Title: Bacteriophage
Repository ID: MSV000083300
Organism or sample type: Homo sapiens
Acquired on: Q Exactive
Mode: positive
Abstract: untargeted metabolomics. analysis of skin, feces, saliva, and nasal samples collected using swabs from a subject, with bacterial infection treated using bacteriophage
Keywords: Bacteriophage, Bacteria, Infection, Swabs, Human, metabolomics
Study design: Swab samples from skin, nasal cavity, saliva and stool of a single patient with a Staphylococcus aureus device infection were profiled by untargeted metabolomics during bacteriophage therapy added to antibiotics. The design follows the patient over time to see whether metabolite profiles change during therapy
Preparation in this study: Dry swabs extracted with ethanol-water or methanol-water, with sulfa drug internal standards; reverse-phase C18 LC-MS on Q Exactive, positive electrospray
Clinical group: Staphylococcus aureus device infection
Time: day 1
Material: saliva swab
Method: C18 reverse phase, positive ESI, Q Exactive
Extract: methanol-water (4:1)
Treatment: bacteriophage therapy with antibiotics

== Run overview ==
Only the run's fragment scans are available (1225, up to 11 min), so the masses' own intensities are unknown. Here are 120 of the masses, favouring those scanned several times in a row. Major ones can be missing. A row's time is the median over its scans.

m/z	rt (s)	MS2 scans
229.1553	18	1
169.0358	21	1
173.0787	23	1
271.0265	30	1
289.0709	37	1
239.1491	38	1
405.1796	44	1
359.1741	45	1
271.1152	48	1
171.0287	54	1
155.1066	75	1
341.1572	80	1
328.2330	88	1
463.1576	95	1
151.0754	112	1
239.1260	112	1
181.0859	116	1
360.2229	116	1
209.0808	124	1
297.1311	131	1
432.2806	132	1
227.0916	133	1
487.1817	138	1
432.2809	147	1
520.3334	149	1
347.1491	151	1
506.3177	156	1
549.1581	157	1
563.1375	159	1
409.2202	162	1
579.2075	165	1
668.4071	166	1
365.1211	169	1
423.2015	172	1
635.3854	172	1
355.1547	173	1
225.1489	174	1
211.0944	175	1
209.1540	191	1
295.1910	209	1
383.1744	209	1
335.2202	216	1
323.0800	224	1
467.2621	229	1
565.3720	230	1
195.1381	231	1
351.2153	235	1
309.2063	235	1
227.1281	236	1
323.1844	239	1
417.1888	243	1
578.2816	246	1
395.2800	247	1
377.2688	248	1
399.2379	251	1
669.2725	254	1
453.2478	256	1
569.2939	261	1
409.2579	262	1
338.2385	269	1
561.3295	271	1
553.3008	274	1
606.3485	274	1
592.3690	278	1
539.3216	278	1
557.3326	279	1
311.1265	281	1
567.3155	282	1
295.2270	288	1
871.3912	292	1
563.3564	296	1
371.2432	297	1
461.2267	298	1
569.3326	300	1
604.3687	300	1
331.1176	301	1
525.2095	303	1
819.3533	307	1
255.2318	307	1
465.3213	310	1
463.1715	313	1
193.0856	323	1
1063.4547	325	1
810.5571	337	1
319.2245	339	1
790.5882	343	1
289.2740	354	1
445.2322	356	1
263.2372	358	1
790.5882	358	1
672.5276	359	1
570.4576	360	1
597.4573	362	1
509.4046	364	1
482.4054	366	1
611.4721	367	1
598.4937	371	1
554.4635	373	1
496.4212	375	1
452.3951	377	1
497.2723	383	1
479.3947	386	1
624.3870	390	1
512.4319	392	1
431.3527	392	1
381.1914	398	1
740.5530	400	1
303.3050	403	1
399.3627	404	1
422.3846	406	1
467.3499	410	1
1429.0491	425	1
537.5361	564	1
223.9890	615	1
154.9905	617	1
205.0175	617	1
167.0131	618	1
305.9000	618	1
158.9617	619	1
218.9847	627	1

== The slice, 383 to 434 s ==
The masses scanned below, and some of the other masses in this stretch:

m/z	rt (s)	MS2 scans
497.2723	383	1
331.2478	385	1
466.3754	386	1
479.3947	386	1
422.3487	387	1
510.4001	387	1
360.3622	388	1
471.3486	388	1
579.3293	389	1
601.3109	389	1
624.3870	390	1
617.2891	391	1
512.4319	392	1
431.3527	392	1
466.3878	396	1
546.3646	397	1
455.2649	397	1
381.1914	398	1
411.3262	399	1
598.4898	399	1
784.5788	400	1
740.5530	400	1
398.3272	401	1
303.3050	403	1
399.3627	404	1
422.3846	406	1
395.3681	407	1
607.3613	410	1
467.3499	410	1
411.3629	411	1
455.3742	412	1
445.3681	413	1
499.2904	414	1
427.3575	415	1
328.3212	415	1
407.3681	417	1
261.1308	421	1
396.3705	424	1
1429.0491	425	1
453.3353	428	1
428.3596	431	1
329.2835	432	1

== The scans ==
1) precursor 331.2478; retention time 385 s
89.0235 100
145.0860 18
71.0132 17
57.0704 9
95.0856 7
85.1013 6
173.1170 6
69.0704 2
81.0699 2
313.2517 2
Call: Likely formula C18H34O5 ([M+H]+, ion C18H35O5+).
Peak formulas, by exact mass:
57.0704 = C4H9+
71.0132 = C3H3O2+
85.1013 = C6H13+
89.0235 = C3H5O3+
95.0856 = C7H11+
145.0860 = C7H13O3+
173.1170 = C9H17O3+

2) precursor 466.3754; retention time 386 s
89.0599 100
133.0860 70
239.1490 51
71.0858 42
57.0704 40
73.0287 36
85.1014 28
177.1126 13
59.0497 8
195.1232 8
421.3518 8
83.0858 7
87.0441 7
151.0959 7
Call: Likely formula C24H48O7 ([M+NH4]+, ion C24H52NO7+). Likely class: Carboxylic acids and derivatives. A better scan would help confirm this.
Chance of each structure for C24H48O7 [M+NH4]+:
CCCCCCCCCCCCCC(=O)OCCOCCOCCOCCOCCO (0.05)
CCCCCCCCCCCCCOCCOCCOCCOCCOCCOC=O (in silico) (0.05)
CCCCCCCCCCCCOCCOCCOCCOCCOCCOC(C)=O (0.03)
not listed (0.87)
Peak formulas, by exact mass:
57.0704 = C4H9+
59.0497 = C3H7O+
71.0858 = C5H11+
73.0287 = C3H5O2+
83.0858 = C6H11+
85.1014 = C6H13+
87.0441 = C4H7O2+
151.0959 = C6H15O4+
195.1232 = C8H19O5+
239.1490 = C10H23O6+
421.3518 = C23H49O6+ (loss of CH3NO)

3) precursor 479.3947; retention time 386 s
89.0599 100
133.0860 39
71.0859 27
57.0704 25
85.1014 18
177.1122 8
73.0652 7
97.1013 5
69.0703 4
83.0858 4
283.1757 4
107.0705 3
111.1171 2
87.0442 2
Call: Tentatively 3,6,9,12,15,18-Hexaoxadotriacontan-1-ol, CCCCCCCCCCCCCCOCCOCCOCCOCCOCCOCCO or a related isomer (C26H54O7, [M+H]+). Likely class: Organooxygen compounds.
Peak formulas, by exact mass:
57.0704 = C4H9+
69.0703 = C5H9+
71.0859 = C5H11+
73.0652 = C4H9O+
85.1014 = C6H13+
97.1013 = C7H13+

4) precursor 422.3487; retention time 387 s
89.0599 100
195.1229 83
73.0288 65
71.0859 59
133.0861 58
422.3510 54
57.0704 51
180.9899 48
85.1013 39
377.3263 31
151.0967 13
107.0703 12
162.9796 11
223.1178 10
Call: Neutral losses: CH3NO to 377.3263. Candidate ion formulas, none certain: C22H48NO6+ 0.51. If C22H48NO6+: peaks explained: 377.3263 C21H45O5+, 223.1178 C9H19O6+, 195.1229 C8H19O5+, 151.0967 C6H15O4+, 107.0703 C4H11O3+, 85.1013 C6H13+, 73.0288 C3H5O2+, 71.0859 C5H11+, 57.0704 C4H9+. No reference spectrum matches.

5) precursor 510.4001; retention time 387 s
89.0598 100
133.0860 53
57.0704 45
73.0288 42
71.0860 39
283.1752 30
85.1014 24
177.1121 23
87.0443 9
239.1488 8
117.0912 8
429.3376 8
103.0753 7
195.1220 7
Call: Likely formula C26H52O8 ([M+NH4]+, ion C26H56NO8+).
Peak formulas, by exact mass:
57.0704 = C4H9+
71.0860 = C5H11+
73.0288 = C3H5O2+
85.1014 = C6H13+
87.0443 = C4H7O2+
89.0598 = C4H9O2+
103.0753 = C5H11O2+
117.0912 = C6H13O2+
133.0860 = C6H13O3+
177.1121 = C8H17O4+
195.1220 = C8H19O5+
239.1488 = C10H23O6+
283.1752 = C12H27O7+

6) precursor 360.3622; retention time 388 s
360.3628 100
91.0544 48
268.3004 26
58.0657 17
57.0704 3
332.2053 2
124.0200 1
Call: Cetalkonium, CCCCCCCCCCCCCCCC[N+](C)(C)Cc1ccccc1 or a close isomer (C25H46N, [M]+). Likely class: Benzene and substituted derivatives.
Peak formulas, by exact mass:
57.0704 = C4H9+
58.0657 = C3H8N+
91.0544 = C7H7+
268.3004 = C18H38N+ (loss of C7H8)
360.3628 = C25H46N+ (precursor)

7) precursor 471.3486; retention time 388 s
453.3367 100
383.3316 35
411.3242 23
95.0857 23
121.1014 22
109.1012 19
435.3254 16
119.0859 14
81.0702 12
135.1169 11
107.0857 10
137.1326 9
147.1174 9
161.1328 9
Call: Candidate ion formulas, none certain: C30H47O4+ 0.85. If C30H47O4+: fragments: 453.3367 C30H45O3+, 435.3254 C30H43O2+, 383.3316 C27H43O+, 161.1328 C12H17+, 147.1174 C11H15+, 137.1326 C10H17+, 135.1169 C10H15+, 121.1014 C9H13+, 119.0859 C9H11+, 109.1012 C8H13+, 107.0857 C8H11+, 95.0857 C7H11+, 81.0702 C6H9+. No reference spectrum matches.

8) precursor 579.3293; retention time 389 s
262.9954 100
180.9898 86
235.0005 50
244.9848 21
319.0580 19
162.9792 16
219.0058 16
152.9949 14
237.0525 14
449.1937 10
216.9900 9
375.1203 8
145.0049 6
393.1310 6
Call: Best ion formula, uncertain: C28H52O10P+.
Peak formulas, by exact mass:
145.0049 = C5H6O3P+
152.9949 = C3H6O5P+
162.9792 = C4H4O5P+
180.9898 = C4H6O6P+
216.9900 = C7H6O6P+
219.0058 = C7H8O6P+
235.0005 = C7H8O7P+
237.0525 = C8H14O6P+
244.9848 = C8H6O7P+
262.9954 = C8H8O8P+
393.1310 = C16H26O9P+
449.1937 = C20H34O9P+

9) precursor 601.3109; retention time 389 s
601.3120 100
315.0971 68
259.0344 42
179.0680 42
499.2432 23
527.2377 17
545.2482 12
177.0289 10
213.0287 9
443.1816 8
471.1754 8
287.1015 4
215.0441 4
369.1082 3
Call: Likely formula C28H51O10P ([M+Na]+, ion C28H51NaO10P+).
Peak formulas, by exact mass:
177.0289 = C4H11NaO4P+
179.0680 = C8H12NaO3+
213.0287 = C7H11NaO4P+
215.0441 = C7H13NaO4P+
259.0344 = C8H13NaO6P+
287.1015 = C11H21NaO5P+
315.0971 = C12H21NaO6P+
369.1082 = C15H23NaO7P+
443.1816 = C19H33NaO8P+
471.1754 = C20H33NaO9P+
499.2432 = C23H41NaO8P+
527.2377 = C24H41NaO9P+ (loss of C4H10O)
545.2482 = C24H43NaO10P+ (loss of C4H8)
601.3120 = C28H51NaO10P+ (precursor)

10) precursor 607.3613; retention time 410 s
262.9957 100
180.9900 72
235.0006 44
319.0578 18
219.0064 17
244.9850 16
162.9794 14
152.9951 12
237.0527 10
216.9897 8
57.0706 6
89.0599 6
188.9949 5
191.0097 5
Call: Small ions: 89.0599 C4H9O2+. Candidate ion formulas, none certain: C30H56O10P+ 0.49. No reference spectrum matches.

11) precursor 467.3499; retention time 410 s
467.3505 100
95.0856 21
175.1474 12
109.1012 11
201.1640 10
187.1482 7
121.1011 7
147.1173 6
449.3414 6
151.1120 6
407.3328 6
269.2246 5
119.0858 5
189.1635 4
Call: The ion is C31H47O3+. Likely class: Prenol lipids.
Peak formulas, by exact mass:
95.0856 = C7H11+
109.1012 = C8H13+
119.0858 = C9H11+
121.1011 = C9H13+
147.1173 = C11H15+
151.1120 = C10H15O+
175.1474 = C13H19+
187.1482 = C14H19+
189.1635 = C14H21+
201.1640 = C15H21+
407.3328 = C29H43O+ (loss of C2H4O2)
449.3414 = C31H45O2+ (loss of H2O)
467.3505 = C31H47O3+ (precursor)

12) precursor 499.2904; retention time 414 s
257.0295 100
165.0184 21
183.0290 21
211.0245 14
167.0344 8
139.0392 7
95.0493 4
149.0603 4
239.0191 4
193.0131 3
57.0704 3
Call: The ion is best explained as C26H43O9+.
Peak formulas, by exact mass:
95.0493 = C6H7O+
139.0392 = C7H7O3+
149.0603 = C9H9O2+
165.0184 = C8H5O4+
167.0344 = C8H7O4+
183.0290 = C8H7O5+
211.0245 = C9H7O6+
257.0295 = C10H9O8+

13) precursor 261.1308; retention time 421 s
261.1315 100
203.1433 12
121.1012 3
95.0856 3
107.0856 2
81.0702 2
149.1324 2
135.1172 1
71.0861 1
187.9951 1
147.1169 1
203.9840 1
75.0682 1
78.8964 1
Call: Best ion formula, uncertain: C16H21OS+.
Peak formulas, by exact mass:
71.0861 = C5H11+
81.0702 = C6H9+
95.0856 = C7H11+
107.0856 = C8H11+
121.1012 = C9H13+
135.1172 = C10H15+
147.1169 = C11H15+
149.1324 = C11H17+
203.1433 = C14H19O+ (loss of C2H2S)
261.1315 = C16H21OS+ (precursor)

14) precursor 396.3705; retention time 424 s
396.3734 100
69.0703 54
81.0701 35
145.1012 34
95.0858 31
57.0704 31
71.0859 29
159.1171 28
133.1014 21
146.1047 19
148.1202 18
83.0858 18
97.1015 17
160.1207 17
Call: Best ion formula, uncertain: C29H47+. What was isolated is the M+1 isotope of that ion.

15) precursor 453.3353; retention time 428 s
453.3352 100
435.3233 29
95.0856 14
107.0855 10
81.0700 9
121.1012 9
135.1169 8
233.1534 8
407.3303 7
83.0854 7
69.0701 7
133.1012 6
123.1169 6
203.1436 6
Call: Best ion formula, uncertain: C30H45O3+.
Peak formulas, by exact mass:
69.0701 = C5H9+
81.0700 = C6H9+
83.0854 = C6H11+
95.0856 = C7H11+
107.0855 = C8H11+
121.1012 = C9H13+
123.1169 = C9H15+
133.1012 = C10H13+
135.1169 = C10H15+
203.1436 = C14H19O+
233.1534 = C15H21O2+
407.3303 = C29H43O+ (loss of CH2O2)
453.3352 = C30H45O3+ (precursor)

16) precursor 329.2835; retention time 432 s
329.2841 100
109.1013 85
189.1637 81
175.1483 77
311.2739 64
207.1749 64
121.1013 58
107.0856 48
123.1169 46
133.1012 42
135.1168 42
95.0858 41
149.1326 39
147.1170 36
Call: The ion is C23H37O+.
Peak formulas, by exact mass:
95.0858 = C7H11+
107.0856 = C8H11+
109.1013 = C8H13+
121.1013 = C9H13+
123.1169 = C9H15+
133.1012 = C10H13+
135.1168 = C10H15+
147.1170 = C11H15+
149.1326 = C11H17+
175.1483 = C13H19+
189.1637 = C14H21+
207.1749 = C14H23O+
311.2739 = C23H35+ (loss of H2O)
329.2841 = C23H37O+ (precursor)

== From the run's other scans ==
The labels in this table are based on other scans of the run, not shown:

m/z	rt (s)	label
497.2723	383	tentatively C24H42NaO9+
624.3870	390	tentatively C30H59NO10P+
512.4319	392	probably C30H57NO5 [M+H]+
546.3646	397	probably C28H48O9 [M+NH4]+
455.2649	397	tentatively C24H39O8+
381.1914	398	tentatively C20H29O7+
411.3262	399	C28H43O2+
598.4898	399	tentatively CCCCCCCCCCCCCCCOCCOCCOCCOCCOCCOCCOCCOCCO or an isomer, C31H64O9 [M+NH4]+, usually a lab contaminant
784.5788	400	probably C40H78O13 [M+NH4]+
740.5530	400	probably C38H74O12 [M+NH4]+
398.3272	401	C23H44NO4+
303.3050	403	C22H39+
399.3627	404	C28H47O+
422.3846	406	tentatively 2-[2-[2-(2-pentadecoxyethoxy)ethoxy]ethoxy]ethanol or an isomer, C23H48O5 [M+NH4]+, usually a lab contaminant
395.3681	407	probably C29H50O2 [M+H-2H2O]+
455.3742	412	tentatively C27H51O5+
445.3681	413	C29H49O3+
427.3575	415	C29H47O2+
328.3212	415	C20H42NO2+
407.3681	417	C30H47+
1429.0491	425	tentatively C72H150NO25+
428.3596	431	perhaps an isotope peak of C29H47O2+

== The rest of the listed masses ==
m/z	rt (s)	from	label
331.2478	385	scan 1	probably C18H34O5 [M+H]+
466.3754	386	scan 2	probably C24H48O7 [M+NH4]+
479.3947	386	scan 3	tentatively 3,6,9,12,15,18-Hexaoxadotriacontan-1-ol or an isomer, C26H54O7 [M+H]+, usually a lab contaminant
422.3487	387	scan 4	unassigned
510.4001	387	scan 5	probably C26H52O8 [M+NH4]+
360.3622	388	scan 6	Cetalkonium or an isomer, C25H46N [M]+, usually a lab contaminant
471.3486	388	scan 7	unassigned
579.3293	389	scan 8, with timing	probably [M+H]+ of the molecule that gives 601.3109 (C28H51O10P)
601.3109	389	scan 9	probably C28H51O10P [M+Na]+
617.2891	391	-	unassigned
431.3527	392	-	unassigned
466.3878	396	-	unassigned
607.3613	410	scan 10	unassigned
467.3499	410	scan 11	C31H47O3+
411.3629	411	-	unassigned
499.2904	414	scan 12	C26H43O9+
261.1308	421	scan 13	tentatively C16H21OS+
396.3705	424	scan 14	perhaps an isotope peak of C29H47+
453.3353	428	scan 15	tentatively C30H45O3+
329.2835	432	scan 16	C23H37O+

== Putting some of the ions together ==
- At 389 s, 2 masses probably come from one molecule, C28H51O10P: 601.3109 [M+Na]+ and 579.3293 [M+H]+.